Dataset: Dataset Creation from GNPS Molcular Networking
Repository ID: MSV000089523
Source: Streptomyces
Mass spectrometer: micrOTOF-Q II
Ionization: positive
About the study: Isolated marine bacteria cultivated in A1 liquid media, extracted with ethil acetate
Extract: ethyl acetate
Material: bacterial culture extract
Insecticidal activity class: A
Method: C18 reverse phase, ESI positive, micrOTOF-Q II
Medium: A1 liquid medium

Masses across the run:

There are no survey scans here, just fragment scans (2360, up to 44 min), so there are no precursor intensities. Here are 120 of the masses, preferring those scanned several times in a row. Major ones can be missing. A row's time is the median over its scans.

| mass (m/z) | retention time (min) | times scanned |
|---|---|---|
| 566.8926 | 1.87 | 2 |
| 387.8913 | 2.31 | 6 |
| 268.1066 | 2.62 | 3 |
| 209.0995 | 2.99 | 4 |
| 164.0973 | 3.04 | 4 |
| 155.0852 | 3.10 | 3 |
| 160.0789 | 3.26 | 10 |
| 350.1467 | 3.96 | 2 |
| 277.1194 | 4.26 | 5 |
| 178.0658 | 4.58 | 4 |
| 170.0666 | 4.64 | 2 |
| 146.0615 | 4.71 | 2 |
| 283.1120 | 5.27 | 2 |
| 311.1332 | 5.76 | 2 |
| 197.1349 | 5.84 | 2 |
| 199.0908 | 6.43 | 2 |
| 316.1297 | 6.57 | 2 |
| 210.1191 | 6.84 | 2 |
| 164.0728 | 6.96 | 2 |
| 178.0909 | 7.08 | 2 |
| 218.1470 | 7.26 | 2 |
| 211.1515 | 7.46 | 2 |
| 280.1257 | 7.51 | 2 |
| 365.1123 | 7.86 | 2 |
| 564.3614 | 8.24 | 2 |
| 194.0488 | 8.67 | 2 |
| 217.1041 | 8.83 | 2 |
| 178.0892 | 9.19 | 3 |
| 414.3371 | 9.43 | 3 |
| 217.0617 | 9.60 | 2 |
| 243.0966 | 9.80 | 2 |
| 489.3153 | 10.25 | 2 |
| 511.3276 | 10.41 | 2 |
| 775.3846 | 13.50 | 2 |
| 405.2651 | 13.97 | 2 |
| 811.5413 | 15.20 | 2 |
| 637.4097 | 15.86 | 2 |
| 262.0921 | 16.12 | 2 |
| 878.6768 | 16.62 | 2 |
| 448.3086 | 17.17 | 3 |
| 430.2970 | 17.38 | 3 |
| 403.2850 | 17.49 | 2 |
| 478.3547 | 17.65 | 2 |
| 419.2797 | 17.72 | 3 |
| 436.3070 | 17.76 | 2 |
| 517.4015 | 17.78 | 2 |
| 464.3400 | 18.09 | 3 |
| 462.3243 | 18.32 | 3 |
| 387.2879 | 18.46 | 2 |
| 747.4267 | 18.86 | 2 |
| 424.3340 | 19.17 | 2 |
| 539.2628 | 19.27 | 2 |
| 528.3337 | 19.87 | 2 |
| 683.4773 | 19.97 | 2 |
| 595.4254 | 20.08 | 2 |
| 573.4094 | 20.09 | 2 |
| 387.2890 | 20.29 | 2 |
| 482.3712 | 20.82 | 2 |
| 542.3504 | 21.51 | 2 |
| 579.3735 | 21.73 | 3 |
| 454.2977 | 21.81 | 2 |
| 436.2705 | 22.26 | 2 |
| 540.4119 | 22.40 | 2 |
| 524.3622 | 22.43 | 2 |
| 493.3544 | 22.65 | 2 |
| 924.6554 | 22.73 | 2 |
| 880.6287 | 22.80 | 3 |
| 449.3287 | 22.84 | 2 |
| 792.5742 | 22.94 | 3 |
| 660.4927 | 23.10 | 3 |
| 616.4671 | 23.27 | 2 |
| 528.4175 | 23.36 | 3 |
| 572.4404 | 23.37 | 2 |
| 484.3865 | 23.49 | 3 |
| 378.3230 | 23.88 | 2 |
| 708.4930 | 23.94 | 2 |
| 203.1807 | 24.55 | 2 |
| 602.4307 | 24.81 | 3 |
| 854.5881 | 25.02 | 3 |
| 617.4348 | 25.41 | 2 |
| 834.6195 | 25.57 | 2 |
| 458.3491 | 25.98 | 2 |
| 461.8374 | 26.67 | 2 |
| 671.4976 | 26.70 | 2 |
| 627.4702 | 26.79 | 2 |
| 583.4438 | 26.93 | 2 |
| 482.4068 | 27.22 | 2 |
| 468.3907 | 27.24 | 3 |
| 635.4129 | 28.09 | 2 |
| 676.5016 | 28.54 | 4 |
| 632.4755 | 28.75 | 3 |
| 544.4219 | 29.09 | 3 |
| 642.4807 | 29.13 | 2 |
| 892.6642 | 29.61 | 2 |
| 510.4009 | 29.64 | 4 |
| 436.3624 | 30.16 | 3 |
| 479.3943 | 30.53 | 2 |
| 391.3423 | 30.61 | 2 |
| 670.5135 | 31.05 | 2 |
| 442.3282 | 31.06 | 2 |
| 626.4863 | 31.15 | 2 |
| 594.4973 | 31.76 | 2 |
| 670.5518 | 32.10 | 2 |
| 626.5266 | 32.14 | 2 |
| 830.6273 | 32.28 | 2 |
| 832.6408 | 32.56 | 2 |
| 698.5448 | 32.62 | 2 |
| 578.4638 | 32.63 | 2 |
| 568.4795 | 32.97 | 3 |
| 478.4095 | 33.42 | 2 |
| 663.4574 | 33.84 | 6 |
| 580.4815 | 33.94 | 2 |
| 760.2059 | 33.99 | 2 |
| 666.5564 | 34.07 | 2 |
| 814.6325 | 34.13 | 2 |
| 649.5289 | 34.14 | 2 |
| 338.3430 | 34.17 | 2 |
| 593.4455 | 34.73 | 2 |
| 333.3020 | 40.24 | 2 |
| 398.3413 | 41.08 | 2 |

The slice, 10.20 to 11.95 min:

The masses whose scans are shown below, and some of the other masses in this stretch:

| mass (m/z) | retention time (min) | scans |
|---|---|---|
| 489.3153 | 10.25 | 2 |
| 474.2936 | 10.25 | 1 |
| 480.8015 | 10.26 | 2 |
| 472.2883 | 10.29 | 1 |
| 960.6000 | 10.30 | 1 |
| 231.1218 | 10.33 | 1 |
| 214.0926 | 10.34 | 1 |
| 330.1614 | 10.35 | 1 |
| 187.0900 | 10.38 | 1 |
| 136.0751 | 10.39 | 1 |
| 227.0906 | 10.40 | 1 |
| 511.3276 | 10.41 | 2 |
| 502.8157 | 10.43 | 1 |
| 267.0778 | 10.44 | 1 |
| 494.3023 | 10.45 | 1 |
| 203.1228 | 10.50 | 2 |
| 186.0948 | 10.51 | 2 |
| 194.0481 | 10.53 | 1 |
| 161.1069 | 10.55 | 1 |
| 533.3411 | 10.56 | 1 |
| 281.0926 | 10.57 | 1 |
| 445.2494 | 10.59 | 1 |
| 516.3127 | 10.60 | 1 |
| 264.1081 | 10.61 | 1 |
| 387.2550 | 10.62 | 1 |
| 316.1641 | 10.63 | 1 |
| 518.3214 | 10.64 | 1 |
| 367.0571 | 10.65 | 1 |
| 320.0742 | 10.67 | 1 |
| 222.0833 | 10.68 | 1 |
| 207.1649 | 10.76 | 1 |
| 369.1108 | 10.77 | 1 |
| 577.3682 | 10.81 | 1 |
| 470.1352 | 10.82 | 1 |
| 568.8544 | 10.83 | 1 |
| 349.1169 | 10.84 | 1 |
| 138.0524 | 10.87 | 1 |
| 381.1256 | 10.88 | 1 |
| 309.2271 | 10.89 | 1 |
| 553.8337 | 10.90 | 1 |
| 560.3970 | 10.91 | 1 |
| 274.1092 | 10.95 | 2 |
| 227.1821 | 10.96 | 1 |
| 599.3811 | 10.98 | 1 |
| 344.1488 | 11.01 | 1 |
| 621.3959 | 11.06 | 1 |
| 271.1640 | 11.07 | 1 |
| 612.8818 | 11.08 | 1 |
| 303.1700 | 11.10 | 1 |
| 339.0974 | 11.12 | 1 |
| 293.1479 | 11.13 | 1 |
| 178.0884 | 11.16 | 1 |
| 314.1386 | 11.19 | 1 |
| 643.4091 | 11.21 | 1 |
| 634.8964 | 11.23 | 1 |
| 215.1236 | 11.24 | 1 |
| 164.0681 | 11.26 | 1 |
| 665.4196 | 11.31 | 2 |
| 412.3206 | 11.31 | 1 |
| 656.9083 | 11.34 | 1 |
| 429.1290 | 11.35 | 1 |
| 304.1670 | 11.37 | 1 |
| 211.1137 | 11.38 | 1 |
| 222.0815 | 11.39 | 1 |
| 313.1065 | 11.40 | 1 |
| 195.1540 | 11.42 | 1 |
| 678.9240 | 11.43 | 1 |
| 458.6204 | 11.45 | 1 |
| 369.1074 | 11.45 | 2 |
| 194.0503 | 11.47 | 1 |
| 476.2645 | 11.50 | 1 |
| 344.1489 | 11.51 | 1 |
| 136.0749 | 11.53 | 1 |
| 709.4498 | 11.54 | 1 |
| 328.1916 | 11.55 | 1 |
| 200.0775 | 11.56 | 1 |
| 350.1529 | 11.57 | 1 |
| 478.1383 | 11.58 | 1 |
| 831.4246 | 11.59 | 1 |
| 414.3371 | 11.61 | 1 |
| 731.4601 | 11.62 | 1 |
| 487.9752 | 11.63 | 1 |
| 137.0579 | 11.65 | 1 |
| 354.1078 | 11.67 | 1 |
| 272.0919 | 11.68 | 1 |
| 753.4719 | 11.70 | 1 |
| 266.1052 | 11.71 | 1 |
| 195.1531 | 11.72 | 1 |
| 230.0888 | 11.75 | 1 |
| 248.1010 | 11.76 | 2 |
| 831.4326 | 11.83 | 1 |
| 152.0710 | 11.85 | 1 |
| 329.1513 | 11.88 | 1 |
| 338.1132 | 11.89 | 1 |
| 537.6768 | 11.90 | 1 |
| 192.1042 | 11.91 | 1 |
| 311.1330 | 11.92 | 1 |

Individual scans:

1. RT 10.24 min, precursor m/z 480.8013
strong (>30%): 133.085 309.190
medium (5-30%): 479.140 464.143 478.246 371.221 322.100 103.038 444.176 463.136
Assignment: Fragments with one fitting formula: 103.038 C4H7O3+.

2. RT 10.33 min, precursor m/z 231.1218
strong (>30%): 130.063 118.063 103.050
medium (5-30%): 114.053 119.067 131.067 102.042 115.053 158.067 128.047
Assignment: Ion formula probably C10H16N4NaO+.
Peak formulas, by exact mass:
  158.067: C7H9N3Na+ loss of C3H7NO
  128.047: C7H7NNa+

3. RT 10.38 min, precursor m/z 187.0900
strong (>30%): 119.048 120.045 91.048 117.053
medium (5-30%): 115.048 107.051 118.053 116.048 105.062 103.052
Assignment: No annotation.

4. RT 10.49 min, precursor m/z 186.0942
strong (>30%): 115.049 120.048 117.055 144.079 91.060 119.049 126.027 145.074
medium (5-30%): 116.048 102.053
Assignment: Not annotated.

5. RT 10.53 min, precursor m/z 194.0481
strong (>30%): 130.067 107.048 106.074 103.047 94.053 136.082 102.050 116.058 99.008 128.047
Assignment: No annotation.

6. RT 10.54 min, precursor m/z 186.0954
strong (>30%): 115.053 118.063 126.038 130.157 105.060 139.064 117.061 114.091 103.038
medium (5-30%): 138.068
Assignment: No confident match or formula.

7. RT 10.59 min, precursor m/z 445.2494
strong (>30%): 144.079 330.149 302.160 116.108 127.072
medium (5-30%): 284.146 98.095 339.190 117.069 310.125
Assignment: Fragments with one fitting formula: 116.108 C6H14NO+, 98.095 C6H12N+.

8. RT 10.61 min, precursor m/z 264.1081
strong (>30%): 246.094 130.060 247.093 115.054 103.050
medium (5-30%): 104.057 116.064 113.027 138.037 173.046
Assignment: Losses from the precursor: H2O to 246.094. Fragments with one fitting formula: 115.054 C9H7+.

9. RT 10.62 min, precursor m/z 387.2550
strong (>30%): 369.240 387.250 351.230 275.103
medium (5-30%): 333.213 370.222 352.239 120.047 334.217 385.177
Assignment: Ion formula probably C24H35O4+.

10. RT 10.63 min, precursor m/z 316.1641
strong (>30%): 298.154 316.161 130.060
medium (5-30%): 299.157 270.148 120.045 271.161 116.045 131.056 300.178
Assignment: Candidate ion formulas, none certain: C15H23N3NaO3+ 0.17.

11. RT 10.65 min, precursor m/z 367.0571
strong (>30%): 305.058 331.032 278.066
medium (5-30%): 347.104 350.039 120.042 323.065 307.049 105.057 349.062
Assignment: Losses from the precursor: 2 H2O to 331.032, CO2 to 323.065.

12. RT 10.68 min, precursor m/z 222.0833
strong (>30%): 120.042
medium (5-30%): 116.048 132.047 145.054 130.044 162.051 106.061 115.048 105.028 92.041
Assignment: Not annotated.

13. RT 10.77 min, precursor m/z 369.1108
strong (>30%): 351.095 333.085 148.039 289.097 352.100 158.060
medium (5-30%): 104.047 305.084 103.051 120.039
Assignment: [M+H]+ of C19H16N2O6; best candidate, uncertain: CCc1cc(-c2n[nH]c(C(=O)O)c2-c2ccc3c(c2)OCO3)c(O)cc1O.
Peak formulas, by exact mass:
  351.095: C19H15N2O5+ loss of H2O
  333.085: C19H13N2O4+ loss of 2 H2O
  289.097: C18H13N2O2+ loss of CH4O4
  158.060: C10H8NO+
  148.039: C8H6NO2+
  104.047: C7H6N+
  103.051: C3H7N2O2+
Candidates for C19H16N2O6 [M+H]+, with the chance of each:
  58% CCc1cc(-c2n[nH]c(C(=O)O)c2-c2ccc3c(c2)OCO3)c(O)cc1O
  42% none of these

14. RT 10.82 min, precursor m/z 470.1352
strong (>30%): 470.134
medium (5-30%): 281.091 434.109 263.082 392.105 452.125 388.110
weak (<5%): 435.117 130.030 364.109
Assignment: Losses from the precursor: 2 H2O to 434.109. Candidate ion formulas, none certain: C26H20N3O6+ 0.14.

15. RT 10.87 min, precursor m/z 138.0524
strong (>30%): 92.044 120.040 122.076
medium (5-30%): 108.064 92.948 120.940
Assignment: Losses from the precursor: H2O to 120.040.

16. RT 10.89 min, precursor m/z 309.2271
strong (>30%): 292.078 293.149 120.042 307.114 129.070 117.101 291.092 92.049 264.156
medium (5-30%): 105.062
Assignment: Fragments with one fitting formula: 117.101 C5H13N2O+.

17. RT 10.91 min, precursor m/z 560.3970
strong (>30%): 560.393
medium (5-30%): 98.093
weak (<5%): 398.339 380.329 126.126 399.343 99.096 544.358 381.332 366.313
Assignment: Ion formula probably C33H54NO6+.

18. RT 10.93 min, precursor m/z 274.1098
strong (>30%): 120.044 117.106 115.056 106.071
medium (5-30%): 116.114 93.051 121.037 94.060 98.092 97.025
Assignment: Unassigned.

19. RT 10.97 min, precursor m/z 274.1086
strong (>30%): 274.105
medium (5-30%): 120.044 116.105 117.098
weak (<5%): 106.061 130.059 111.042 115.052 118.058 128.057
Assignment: Unknown.

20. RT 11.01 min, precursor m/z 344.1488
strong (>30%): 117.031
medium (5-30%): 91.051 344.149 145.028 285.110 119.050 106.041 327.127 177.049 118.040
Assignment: Ion formula probably C19H22NO5+. Much of the strong signal is not assigned to this ion.

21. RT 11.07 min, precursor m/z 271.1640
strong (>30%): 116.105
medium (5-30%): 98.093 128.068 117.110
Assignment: Candidate ion formulas, none certain: C13H23N2O4+ 0.13.

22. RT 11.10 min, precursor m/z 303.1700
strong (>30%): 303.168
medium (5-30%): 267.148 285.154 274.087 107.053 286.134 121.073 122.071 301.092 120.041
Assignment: Losses from the precursor: 2 H2O to 267.148.

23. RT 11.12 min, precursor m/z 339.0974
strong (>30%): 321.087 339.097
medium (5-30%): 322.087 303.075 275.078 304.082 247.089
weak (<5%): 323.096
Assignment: Likely formula C18H14N2O5 ([M+H]+, ion C18H15N2O5+).
Peak formulas, by exact mass:
  339.097: precursor
  321.087: C18H13N2O4+ loss of H2O
  303.075: C18H11N2O3+ loss of 2 H2O
  275.078: C17H11N2O2+ loss of CH2O2 + H2O
Candidates for C18H14N2O5 [M+H]+, with the chance of each:
  12% pyrazolofluostatin C, CC1c2n[nH]c3c(O)c4c(c(c23)C(O)C1O)C(=O)c1cccc(O)c1-4
  88% none of these

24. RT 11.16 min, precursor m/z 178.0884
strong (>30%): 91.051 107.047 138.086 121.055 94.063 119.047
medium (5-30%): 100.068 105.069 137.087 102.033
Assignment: Likely formula C10H11NO2 ([M+H]+, ion C10H12NO2+). Much of the strong signal is not assigned to this ion.

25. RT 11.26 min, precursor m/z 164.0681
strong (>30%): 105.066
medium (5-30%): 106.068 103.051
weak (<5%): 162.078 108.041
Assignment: Candidate ion formulas, none certain: C4H10N3O4+ 0.26.

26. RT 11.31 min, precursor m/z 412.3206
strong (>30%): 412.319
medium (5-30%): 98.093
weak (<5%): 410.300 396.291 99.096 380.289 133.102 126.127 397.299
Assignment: Ion formula C27H42NO2+; adduct and structure open.

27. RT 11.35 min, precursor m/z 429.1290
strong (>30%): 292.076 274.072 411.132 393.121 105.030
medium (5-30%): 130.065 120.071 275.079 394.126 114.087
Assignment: Fragments with one fitting formula: 130.065 C9H8N+. Possible markers: 130.065 (indole methylene).

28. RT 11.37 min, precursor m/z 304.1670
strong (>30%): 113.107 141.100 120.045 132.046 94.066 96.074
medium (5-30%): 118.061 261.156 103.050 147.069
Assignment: Fragments with one fitting formula: 113.107 C6H13N2+, 94.066 C6H8N+. Candidate ion formulas, none certain: C16H22N3O3+ 0.46.

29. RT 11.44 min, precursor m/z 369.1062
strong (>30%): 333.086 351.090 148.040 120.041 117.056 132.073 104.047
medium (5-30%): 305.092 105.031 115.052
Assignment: Losses from the precursor: H2O to 351.090.

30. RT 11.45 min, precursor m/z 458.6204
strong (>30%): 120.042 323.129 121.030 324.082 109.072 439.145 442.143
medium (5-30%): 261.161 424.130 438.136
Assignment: No annotation.

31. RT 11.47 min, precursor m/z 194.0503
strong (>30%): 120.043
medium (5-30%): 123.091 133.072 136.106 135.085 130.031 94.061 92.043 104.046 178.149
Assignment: Losses from the precursor: CH2O2 + H2O to 130.031. Candidate ion formulas, none certain: C6H12NO4S+ 0.08.

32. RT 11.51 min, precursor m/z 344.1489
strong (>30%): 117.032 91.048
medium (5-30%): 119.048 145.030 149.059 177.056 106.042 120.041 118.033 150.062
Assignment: Likely formula C19H21NO5 ([M+H]+, ion C19H22NO5+).
Peak formulas, by exact mass:
  149.059: C9H9O2+
  145.030: C9H5O2+
  119.048: C8H7O+
  117.032: C8H5O+

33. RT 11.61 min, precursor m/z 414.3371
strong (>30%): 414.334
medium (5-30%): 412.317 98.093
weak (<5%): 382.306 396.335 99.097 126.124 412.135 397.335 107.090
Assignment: Ion formula C27H44NO2+; adduct and structure open.

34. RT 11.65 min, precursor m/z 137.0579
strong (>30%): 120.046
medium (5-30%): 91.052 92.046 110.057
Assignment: Ion formula probably C6H10NaO2+. Much of the strong signal is not assigned to this ion.

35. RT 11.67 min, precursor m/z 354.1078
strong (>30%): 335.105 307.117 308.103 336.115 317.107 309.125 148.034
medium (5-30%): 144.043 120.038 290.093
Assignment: C16H18F2N3O2S+ fits the precursor's mass; [M+H]+ of C16H17F2N3O2S. Structure not assigned.
Peak formulas, by exact mass:
  308.103: C15H16F2N3S+ loss of CH2O2
  290.093: C14H16N3O2S+ loss of C2H2F2
  148.034: C4H7FN3S+
  144.043: C9H6NO+

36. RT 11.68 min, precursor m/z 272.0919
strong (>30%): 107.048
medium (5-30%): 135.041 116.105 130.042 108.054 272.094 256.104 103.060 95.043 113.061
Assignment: No annotation.

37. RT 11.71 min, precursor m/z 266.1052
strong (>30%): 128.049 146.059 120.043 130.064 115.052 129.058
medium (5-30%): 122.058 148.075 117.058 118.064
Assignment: Losses from the precursor: C6H10O4 to 120.043. Fragments with one fitting formula: 128.049 C9H6N+. Candidate ion formulas, none certain: C10H20NO5S+ 0.11.

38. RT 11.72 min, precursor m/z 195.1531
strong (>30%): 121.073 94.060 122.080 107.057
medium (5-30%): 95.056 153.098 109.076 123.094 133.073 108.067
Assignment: Unknown.

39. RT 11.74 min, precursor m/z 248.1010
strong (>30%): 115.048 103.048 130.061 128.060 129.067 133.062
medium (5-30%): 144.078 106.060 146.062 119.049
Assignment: Fragments with one fitting formula: 115.048 C4H7N2O2+, 103.048 C3H7N2O2+.

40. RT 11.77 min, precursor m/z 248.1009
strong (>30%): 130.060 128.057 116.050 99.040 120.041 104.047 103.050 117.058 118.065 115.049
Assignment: No annotation.

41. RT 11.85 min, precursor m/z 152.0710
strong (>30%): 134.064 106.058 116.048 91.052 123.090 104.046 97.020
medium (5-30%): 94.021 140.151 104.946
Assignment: Likely formula C8H9NO2 ([M+H]+, ion C8H10NO2+). Much of the strong signal is not assigned to this ion.

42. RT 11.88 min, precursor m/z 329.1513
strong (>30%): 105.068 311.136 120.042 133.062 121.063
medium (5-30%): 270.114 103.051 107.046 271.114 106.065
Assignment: Losses from the precursor: H2O to 311.136. Candidate ion formulas, none certain: C18H21N2O4+ 0.52. If right, neutral C18H20N2O4, [M+H]+. Under C18H21N2O4+: fragment formulas: 311.136 C18H19N2O3+, 270.114 C16H16NO3+, 133.062 C4H9N2O3+, 121.063 C8H9O+, 120.042 C7H6NO+, 107.046 C2H7N2O3+, 106.065 C7H8N+, 105.068 C8H9+, 103.051 C3H7N2O2+.

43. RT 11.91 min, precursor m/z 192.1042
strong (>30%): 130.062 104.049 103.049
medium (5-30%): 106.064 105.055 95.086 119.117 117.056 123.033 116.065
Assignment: Ion formula probably C11H14NO2+. Much of the strong signal is not assigned to this ion.

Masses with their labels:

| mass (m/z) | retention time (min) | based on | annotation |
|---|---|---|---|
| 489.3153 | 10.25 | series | probably an ethoxylated polymer, in a series with steps of C2H4O |
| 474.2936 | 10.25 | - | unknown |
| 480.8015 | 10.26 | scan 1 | unknown |
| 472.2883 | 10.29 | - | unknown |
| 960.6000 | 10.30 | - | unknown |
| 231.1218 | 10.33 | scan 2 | tentatively C10H16N4NaO+ |
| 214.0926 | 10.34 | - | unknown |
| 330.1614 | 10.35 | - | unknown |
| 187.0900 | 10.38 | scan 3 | unknown |
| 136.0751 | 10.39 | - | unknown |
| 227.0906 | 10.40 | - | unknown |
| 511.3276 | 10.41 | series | probably an ethoxylated polymer, in a series with steps of C2H4O |
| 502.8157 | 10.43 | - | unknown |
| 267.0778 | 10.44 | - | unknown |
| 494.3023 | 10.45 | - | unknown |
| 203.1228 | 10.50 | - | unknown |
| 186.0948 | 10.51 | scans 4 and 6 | unknown |
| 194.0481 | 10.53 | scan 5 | unknown |
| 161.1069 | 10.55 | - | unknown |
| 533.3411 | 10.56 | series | probably an ethoxylated polymer, in a series with steps of C2H4O |
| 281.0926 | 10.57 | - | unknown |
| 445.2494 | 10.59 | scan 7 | unknown |
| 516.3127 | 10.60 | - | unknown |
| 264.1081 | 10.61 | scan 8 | unknown |
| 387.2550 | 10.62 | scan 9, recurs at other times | tentatively C24H35O4+ (perhaps background, or a peak's tail) |
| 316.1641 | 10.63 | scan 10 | unknown |
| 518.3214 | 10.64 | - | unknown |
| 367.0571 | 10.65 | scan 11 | unknown |
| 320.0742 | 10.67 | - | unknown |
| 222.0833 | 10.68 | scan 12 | unknown |
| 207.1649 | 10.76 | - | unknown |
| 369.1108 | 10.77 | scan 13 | tentatively CCc1cc(-c2n[nH]c(C(=O)O)c2-c2ccc3c(c2)OCO3)c(O)cc1O, C19H16N2O6 [M+H]+ |
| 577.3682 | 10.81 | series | probably an ethoxylated polymer, in a series with steps of C2H4O |
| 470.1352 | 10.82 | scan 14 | unknown |
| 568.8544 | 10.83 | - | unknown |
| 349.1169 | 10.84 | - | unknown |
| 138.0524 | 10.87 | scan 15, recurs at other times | unknown (perhaps background, or a peak's tail) |
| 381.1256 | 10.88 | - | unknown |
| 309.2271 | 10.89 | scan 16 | unknown |
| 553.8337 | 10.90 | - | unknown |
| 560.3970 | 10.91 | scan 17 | tentatively C33H54NO6+ |
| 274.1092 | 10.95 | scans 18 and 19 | unknown |
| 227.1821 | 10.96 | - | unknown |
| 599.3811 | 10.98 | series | probably an ethoxylated polymer, in a series with steps of C2H4O |
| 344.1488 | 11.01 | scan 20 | tentatively C19H22NO5+ (the spectrum may be mixed) |
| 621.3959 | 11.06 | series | probably an ethoxylated polymer, in a series with steps of C2H4O |
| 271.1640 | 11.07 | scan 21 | unknown |
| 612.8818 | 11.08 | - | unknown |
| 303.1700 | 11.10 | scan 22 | unknown |
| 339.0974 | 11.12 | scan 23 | probably C18H14N2O5 [M+H]+ |
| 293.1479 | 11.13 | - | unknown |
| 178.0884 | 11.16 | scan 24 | probably C10H11NO2 [M+H]+ (the spectrum may be mixed) |
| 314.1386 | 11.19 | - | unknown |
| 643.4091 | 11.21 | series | probably an ethoxylated polymer, in a series with steps of C2H4O |
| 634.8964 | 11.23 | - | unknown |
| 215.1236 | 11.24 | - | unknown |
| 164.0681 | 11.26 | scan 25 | unknown |
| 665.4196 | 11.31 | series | probably an ethoxylated polymer, in a series with steps of C2H4O |
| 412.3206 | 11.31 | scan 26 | probably C27H42NO2+ |
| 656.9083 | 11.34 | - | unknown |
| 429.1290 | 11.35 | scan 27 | unknown |
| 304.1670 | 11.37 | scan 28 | unknown |
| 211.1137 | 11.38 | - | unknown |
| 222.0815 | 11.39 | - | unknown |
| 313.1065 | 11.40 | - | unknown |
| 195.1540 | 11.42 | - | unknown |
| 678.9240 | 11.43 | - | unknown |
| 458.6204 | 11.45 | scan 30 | unknown |
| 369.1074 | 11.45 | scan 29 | unknown |
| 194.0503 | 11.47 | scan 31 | unknown |
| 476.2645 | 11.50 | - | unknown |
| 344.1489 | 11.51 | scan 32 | probably C19H21NO5 [M+H]+ |
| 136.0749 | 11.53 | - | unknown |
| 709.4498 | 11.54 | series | probably an ethoxylated polymer, in a series with steps of C2H4O |
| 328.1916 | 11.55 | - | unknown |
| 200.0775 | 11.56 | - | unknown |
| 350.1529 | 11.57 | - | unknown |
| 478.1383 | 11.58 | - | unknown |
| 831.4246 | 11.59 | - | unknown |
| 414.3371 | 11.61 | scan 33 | probably C27H44NO2+ |
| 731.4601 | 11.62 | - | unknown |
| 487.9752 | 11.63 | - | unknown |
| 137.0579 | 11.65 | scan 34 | tentatively C6H10NaO2+ (the spectrum may be mixed) |
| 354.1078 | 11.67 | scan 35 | probably C16H17F2N3O2S [M+H]+ |
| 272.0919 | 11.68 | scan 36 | unknown |
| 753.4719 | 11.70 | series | probably an ethoxylated polymer, in a series with steps of C2H4O |
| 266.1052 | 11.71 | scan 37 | unknown |
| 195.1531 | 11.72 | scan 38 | unknown |
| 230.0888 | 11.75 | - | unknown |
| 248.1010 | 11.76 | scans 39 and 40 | unknown |
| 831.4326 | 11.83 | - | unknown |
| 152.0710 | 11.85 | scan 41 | probably C8H9NO2 [M+H]+ (the spectrum may be mixed) |
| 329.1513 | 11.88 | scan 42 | unknown |
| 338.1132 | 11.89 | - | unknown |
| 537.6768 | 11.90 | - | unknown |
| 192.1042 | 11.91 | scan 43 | tentatively C11H14NO2+ (the spectrum may be mixed) |
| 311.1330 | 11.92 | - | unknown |